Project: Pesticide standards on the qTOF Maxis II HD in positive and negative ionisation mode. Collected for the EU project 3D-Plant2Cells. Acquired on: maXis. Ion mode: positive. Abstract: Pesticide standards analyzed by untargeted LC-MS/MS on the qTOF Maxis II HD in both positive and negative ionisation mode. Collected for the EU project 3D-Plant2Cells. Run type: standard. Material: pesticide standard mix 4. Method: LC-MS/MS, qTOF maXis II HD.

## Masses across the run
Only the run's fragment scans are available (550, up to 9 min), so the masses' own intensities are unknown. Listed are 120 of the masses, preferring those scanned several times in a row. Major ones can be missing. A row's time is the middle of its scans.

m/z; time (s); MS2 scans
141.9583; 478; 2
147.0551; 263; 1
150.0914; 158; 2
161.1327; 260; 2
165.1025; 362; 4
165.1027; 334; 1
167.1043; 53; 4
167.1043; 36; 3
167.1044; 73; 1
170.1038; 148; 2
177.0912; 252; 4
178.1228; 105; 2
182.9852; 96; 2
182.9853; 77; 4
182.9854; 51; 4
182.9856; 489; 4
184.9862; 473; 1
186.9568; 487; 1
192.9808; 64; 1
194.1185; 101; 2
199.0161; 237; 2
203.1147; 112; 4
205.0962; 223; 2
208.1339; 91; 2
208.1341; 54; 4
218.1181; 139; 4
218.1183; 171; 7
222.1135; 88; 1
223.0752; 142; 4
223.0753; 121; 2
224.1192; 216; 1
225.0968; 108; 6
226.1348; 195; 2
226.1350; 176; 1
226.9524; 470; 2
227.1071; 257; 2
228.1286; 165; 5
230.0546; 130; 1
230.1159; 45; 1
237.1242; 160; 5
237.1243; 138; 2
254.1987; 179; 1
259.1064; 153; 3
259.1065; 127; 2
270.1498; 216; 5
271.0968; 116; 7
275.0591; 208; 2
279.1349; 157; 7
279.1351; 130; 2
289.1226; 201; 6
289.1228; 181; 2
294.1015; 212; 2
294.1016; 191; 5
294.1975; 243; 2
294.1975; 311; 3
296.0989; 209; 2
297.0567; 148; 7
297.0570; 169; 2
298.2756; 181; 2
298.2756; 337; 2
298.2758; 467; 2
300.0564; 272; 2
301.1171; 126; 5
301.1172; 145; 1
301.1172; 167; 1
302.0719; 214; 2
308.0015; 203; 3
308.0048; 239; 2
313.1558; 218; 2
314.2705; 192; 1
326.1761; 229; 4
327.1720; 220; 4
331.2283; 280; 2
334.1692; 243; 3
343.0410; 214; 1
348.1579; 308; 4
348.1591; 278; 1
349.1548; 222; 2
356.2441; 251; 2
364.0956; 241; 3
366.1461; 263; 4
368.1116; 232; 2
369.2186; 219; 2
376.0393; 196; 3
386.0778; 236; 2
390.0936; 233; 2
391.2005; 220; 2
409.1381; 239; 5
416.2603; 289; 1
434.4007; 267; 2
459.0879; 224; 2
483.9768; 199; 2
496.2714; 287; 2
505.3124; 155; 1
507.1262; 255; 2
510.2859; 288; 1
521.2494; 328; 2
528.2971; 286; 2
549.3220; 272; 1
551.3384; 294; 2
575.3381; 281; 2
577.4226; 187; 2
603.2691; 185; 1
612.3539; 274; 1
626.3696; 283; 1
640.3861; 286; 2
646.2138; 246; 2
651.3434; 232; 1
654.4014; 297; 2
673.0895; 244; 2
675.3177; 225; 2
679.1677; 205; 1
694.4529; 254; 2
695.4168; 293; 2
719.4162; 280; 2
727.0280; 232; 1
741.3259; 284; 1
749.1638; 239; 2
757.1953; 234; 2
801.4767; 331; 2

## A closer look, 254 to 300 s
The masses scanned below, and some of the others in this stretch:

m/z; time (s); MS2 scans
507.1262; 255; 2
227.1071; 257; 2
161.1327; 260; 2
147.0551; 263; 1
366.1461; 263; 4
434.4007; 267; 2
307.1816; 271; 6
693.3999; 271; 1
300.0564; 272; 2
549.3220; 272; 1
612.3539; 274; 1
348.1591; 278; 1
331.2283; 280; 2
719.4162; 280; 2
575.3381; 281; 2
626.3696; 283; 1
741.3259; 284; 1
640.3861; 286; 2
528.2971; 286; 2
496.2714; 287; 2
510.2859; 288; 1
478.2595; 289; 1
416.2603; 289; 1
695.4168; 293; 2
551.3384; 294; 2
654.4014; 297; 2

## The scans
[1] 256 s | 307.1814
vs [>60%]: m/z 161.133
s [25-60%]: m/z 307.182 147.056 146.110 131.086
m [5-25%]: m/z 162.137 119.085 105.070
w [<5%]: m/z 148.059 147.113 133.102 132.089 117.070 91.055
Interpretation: Fragments: 161.133 C12H17+, 147.056 C8H7N2O+, 131.086 C10H11+, 105.070 C8H9+. Fenazaquin, C20H22N2O, [M+H]+, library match (level 2). SMILES CC(C)(C)c1ccc(CCOc2ncnc3ccccc23)cc1

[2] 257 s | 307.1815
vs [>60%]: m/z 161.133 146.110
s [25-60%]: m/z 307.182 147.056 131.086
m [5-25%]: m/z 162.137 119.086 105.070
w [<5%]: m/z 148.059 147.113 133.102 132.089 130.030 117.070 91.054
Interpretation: Fragment formulas: 161.133 C12H17+, 147.056 C8H7N2O+, 131.086 C10H11+. [M+H]+ of Fenazaquin (C20H22N2O); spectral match. CC(C)(C)c1ccc(CCOc2ncnc3ccccc23)cc1. (Diazanaphthalenes)

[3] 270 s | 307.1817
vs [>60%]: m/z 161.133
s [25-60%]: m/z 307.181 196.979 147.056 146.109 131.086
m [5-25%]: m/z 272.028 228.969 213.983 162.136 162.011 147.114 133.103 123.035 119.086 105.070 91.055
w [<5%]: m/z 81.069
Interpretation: Tentative: Fenazaquin (C20H22N2O, [M+H]+), CC(C)(C)c1ccc(CCOc2ncnc3ccccc23)cc1, or a close isomer.

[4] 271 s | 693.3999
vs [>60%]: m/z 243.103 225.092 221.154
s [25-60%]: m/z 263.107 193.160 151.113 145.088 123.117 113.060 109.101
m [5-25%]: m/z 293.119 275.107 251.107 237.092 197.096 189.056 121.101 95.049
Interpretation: Small ions: 151.113 C10H15O+, 123.117 C9H15+, 121.101 C9H13+, 113.060 C6H9O2+, 109.101 C8H13+. Candidate ion formulas, none certain: C39H58NaO9+ 0.12; C41H57O9+ 0.09.

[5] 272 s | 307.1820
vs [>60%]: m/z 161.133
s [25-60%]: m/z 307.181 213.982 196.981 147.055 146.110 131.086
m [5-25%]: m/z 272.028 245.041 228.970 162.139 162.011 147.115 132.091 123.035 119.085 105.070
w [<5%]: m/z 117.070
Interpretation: C20H22N2O, [M+H]+: Fenazaquin or an isomer (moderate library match). CC(C)(C)c1ccc(CCOc2ncnc3ccccc23)cc1

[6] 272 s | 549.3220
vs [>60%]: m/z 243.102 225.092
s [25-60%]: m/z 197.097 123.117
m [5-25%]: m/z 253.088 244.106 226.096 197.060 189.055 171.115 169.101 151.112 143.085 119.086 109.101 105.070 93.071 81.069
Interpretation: Peaks explained: 243.102 C15H15O3+, 225.092 C15H13O2+, 197.097 C14H13O+, 189.055 C11H9O3+, 123.117 C9H15+, 109.101 C8H13+. Ion C34H45O6+, likely [M+H]+ of C34H44O6; structure open. (p = 0.77)

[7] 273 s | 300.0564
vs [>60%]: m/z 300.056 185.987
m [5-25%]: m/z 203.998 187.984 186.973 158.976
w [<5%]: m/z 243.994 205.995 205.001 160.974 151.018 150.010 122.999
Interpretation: Tentative composition C14H16Cl2NO2+. (p = 0.61)

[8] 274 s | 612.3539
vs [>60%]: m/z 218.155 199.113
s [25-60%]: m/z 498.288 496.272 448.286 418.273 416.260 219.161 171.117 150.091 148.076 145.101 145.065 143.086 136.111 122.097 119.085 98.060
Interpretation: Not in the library, but it fragments like Moxidectin (CON=C1CC2(CC3CC(CC=C(C)CC(C)C=CC=C4COC5C(O)C(C)=CC(C(=O)O3)C45O)O2)OC(C(C)=CC(C)C)C1C) offset by -28.0313 = -C2H4. 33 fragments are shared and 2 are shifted. Formula C35H49NO8, [M+H]+. The formula is firmer than the structure.

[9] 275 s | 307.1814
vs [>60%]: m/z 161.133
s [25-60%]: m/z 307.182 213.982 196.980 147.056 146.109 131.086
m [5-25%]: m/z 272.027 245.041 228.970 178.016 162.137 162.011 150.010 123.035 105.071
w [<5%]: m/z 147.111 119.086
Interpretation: Ion formula C20H23N2O+; adduct and structure open. (p = 1.00) Class: Diazanaphthalenes.

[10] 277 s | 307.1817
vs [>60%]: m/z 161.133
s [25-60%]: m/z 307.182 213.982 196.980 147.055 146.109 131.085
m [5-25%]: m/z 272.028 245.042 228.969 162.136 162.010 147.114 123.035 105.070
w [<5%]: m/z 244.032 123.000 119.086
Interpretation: Ion formula C20H23N2O+; adduct and structure open. (p = 1.00) Class: Diazanaphthalenes.

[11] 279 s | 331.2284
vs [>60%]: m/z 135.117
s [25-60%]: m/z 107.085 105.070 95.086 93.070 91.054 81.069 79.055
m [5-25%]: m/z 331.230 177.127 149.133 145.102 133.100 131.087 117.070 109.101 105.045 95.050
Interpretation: Peaks explained: 135.117 C10H15+, 95.086 C7H11+, 93.070 C7H9+. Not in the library, but it fragments like 7-ethenyl-1,4a,7-trimethyl-6-oxo-2,3,4,8,8a,9,10,10a-octahydrophenanthrene-1-carboxylic acid (C=CC1(C)CC2=C(CC1=O)C1(C)CCCC(C)(C(=O)O)C1CC2) offset by +14.0157 = +CH2. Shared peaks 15, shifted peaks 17. Formula C21H30O3, [M+H]+. The formula is firmer than the structure.

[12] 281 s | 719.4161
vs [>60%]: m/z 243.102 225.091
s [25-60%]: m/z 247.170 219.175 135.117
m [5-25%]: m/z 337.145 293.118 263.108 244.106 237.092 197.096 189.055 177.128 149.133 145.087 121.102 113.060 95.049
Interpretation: Small ions: 149.133 C11H17+, 135.117 C10H15+, 121.102 C9H13+, 113.060 C6H9O2+, 95.049 C6H7O+.

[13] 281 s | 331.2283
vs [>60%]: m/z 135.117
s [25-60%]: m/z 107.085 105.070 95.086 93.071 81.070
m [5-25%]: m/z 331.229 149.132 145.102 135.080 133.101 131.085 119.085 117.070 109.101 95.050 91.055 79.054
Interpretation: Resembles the [M+H]+ spectrum of 7-ethenyl-1,4a,7-trimethyl-6-oxo-2,3,4,8,8a,9,10,10a-octahydrophenanthrene-1-carboxylic acid (C=CC1(C)CC2CCC3C(C)(C(=O)O)CCCC3(C)C2=CC1=O, m/z 317.2111); the precursor differs by +CH2. (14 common, 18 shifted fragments) Formula C21H30O3, [M+H]+. Suggests one more CH2 (methylated form or homolog). Treat the relationship as a lead only.

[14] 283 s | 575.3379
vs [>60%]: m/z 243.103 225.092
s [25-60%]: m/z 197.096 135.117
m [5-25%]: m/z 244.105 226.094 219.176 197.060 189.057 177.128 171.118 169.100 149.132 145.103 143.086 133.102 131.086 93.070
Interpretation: Assigned product ions: 243.103 C15H15O3+, 225.092 C15H13O2+, 197.096 C14H13O+. Tentative composition C36H47O6+. (p = 0.53).
Structure candidates for C36H48O7 [M+H-H2O]+, most likely first: CC1=CCC2CC(CC3(CC(O)C(C)C(C(C)=CC(C)C)O3)O2)OC(=O)c2cc(C)c(O)c3c2C(=CC=CC(C)C1)CO3, p=16%; not listed, p=84%

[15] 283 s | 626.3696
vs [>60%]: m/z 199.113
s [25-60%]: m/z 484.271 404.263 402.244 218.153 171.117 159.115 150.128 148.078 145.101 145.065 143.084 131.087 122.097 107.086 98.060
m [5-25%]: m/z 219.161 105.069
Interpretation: Small ions: 171.117 C13H15+, 150.128 C10H16N+, 122.097 C8H12N+, 107.086 C8H11+, 98.060 C5H8NO+.

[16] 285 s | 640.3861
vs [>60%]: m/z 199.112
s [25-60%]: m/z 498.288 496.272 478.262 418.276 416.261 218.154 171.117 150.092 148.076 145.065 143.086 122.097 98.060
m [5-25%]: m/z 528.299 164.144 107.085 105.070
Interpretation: Neutral formula C37H53NO8 ([M+H]+); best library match Moxidectin, SMILES CON=C1CC2(CC3CC(CC=C(C)CC(C)C=CC=C4COC5C(O)C(C)=CC(C(=O)O3)C45O)O2)OC(C(C)=CC(C)C)C1C.

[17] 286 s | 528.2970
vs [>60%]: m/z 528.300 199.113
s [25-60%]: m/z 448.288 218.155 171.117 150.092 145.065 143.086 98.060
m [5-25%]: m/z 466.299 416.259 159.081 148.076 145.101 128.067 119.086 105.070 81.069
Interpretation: Assigned ions: 199.113 C14H15O+, 171.117 C13H15+, 145.065 C10H9O+. Tentative composition C30H42NO7+. (p = 0.84)

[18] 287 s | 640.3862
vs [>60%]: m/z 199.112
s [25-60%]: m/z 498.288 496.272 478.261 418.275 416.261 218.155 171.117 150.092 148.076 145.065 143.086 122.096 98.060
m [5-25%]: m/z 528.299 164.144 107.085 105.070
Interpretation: Fragment formulas: 218.155 C14H20NO+, 199.112 C14H15O+, 98.060 C5H8NO+. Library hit: Moxidectin; C37H53NO8; [M+H]+; C12(CC(=NOC)C(C)C(C(C)=CC(C)C)O1)CC1CC(CC=C(C)CC(C)C=CC=C3COC4C(O)C(C)=CC(C(=O)O1)C34O)O2.

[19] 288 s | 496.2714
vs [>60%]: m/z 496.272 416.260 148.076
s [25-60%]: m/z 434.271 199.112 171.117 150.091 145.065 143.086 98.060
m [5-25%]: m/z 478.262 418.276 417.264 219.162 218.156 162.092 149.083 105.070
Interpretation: Small ions: 171.117 C13H15+, 149.083 C7H9N4+, 143.086 C11H11+, 105.070 C8H9+, 98.060 C5H8NO+.

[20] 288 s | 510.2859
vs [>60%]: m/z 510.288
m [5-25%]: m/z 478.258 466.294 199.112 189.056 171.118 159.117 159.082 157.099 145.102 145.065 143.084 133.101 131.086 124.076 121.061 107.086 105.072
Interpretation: Tentative composition C30H40NO6+. Another ion of the same compound would help confirm this.

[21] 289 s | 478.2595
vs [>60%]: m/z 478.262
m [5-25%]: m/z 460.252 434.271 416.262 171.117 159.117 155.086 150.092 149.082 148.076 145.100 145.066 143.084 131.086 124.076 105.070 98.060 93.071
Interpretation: Small ions: 159.117 C12H15+, 155.086 C12H11+, 150.092 C9H12NO+, 105.070 C8H9+, 98.060 C5H8NO+.

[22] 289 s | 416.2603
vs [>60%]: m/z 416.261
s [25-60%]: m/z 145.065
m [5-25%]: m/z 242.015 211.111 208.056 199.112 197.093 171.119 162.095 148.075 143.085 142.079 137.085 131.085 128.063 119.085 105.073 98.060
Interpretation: Small ions: 119.085 C9H11+.

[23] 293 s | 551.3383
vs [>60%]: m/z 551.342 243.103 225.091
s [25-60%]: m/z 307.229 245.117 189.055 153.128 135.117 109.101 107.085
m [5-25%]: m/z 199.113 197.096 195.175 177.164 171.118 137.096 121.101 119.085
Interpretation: Candidate ion formulas, none certain: C34H47O6+ 0.87; C26H51N2O8S+ 0.09. Under C34H47O6+: peaks explained: 243.103 C15H15O3+, 225.091 C15H13O2+, 109.101 C8H13+.

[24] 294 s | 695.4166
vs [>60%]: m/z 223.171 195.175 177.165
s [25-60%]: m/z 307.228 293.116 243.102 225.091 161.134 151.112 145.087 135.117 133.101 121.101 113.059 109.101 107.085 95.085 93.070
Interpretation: Ion formula C41H59O9+; adduct and structure open. (p = 0.92)

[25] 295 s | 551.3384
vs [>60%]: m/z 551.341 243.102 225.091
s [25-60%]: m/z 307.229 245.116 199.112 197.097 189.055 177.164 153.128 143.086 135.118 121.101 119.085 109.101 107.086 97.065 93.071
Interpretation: Ion C34H47O6+, likely [M+H]+ of C34H46O6; structure open. (p = 0.76)

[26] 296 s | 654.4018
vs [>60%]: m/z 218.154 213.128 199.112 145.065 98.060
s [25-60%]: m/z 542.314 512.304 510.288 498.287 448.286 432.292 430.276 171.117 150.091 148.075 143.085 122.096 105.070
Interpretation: Ion C38H56NO8+, likely [M+H]+ of C38H55NO8; structure open. (p = 0.84). Class: Macrolides and analogues.
Structure candidates for C38H55NO8 [M+H]+, most likely first: CON=C1CC2(CC3CC(CC=C(C)CC(C)C=CC=C4COC5C(OC)C(C)=CC(C(=O)O3)C45O)O2)OC(C(C)=CC(C)C)C1C, p=26%; CCC1C(=NOC)CC2(CC3CC(CC=C(C)CC(C)C=CC=C4COC5C(O)C(C)=CC(C(=O)O3)C45O)O2)OC1C(C)=CC(C)C, p=11%; CCC1=CC2C(=O)OC3CC(CC=C(C)CC(C)C=CC=C4COC(C1O)C42O)OC1(CC(=NOC)C(C)C(C(C)=CC(C)C)O1)C3, p=10%; CCC(C)C=C(C)C1OC2(CC(=NOC)C1C)CC1CC(CC=C(C)CC(C)C=CC=C3COC4C(O)C(C)=CC(C(=O)O1)C34O)O2, p=9%; not listed, p=44%

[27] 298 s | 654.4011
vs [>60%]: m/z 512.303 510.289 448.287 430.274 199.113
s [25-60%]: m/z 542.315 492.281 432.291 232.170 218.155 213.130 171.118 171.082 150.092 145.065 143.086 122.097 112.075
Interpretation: Ion C38H56NO8+, likely [M+H]+ of C38H55NO8; structure open. (p = 0.84). Class: Macrolides and analogues.
Structure candidates for C38H55NO8 [M+H]+, most likely first: CON=C1CC2(CC3CC(CC=C(C)CC(C)C=CC=C4COC5C(OC)C(C)=CC(C(=O)O3)C45O)O2)OC(C(C)=CC(C)C)C1C, p=26%; CCC1C(=NOC)CC2(CC3CC(CC=C(C)CC(C)C=CC=C4COC5C(O)C(C)=CC(C(=O)O3)C45O)O2)OC1C(C)=CC(C)C, p=11%; CCC1=CC2C(=O)OC3CC(CC=C(C)CC(C)C=CC=C4COC(C1O)C42O)OC1(CC(=NOC)C(C)C(C(C)=CC(C)C)O1)C3, p=10%; CCC(C)C=C(C)C1OC2(CC(=NOC)C1C)CC1CC(CC=C(C)CC(C)C=CC=C3COC4C(O)C(C)=CC(C(=O)O1)C34O)O2, p=9%; not listed, p=44%

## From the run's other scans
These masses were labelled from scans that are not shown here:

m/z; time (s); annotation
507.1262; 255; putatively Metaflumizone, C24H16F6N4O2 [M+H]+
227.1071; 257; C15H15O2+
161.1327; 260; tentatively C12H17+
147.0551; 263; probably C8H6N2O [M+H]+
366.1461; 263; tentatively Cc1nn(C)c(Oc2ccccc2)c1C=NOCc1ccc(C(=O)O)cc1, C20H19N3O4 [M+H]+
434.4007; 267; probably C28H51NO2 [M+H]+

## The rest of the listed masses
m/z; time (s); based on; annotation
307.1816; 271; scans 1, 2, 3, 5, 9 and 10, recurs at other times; putatively Fenazaquin, C20H22N2O [M+H]+ (perhaps background, or a peak's tail)
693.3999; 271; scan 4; unlabelled
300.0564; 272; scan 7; tentatively C14H16Cl2NO2+
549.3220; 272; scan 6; probably C34H44O6 [M+H]+
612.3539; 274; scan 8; probably C35H49NO8 [M+H]+
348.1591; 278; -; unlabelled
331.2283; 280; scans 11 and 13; probably C21H30O3 [M+H]+
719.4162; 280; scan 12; unlabelled
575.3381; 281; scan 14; tentatively C36H47O6+
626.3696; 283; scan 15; unlabelled
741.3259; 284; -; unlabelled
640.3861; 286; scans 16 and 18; putatively Moxidectin, C37H53NO8 [M+H]+
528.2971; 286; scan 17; tentatively C30H42NO7+
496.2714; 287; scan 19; unlabelled
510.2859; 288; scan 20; tentatively C30H40NO6+
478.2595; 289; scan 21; unlabelled
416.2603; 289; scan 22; unlabelled
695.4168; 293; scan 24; C41H59O9+
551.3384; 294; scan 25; probably C34H46O6 [M+H]+
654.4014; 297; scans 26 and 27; probably C38H55NO8 [M+H]+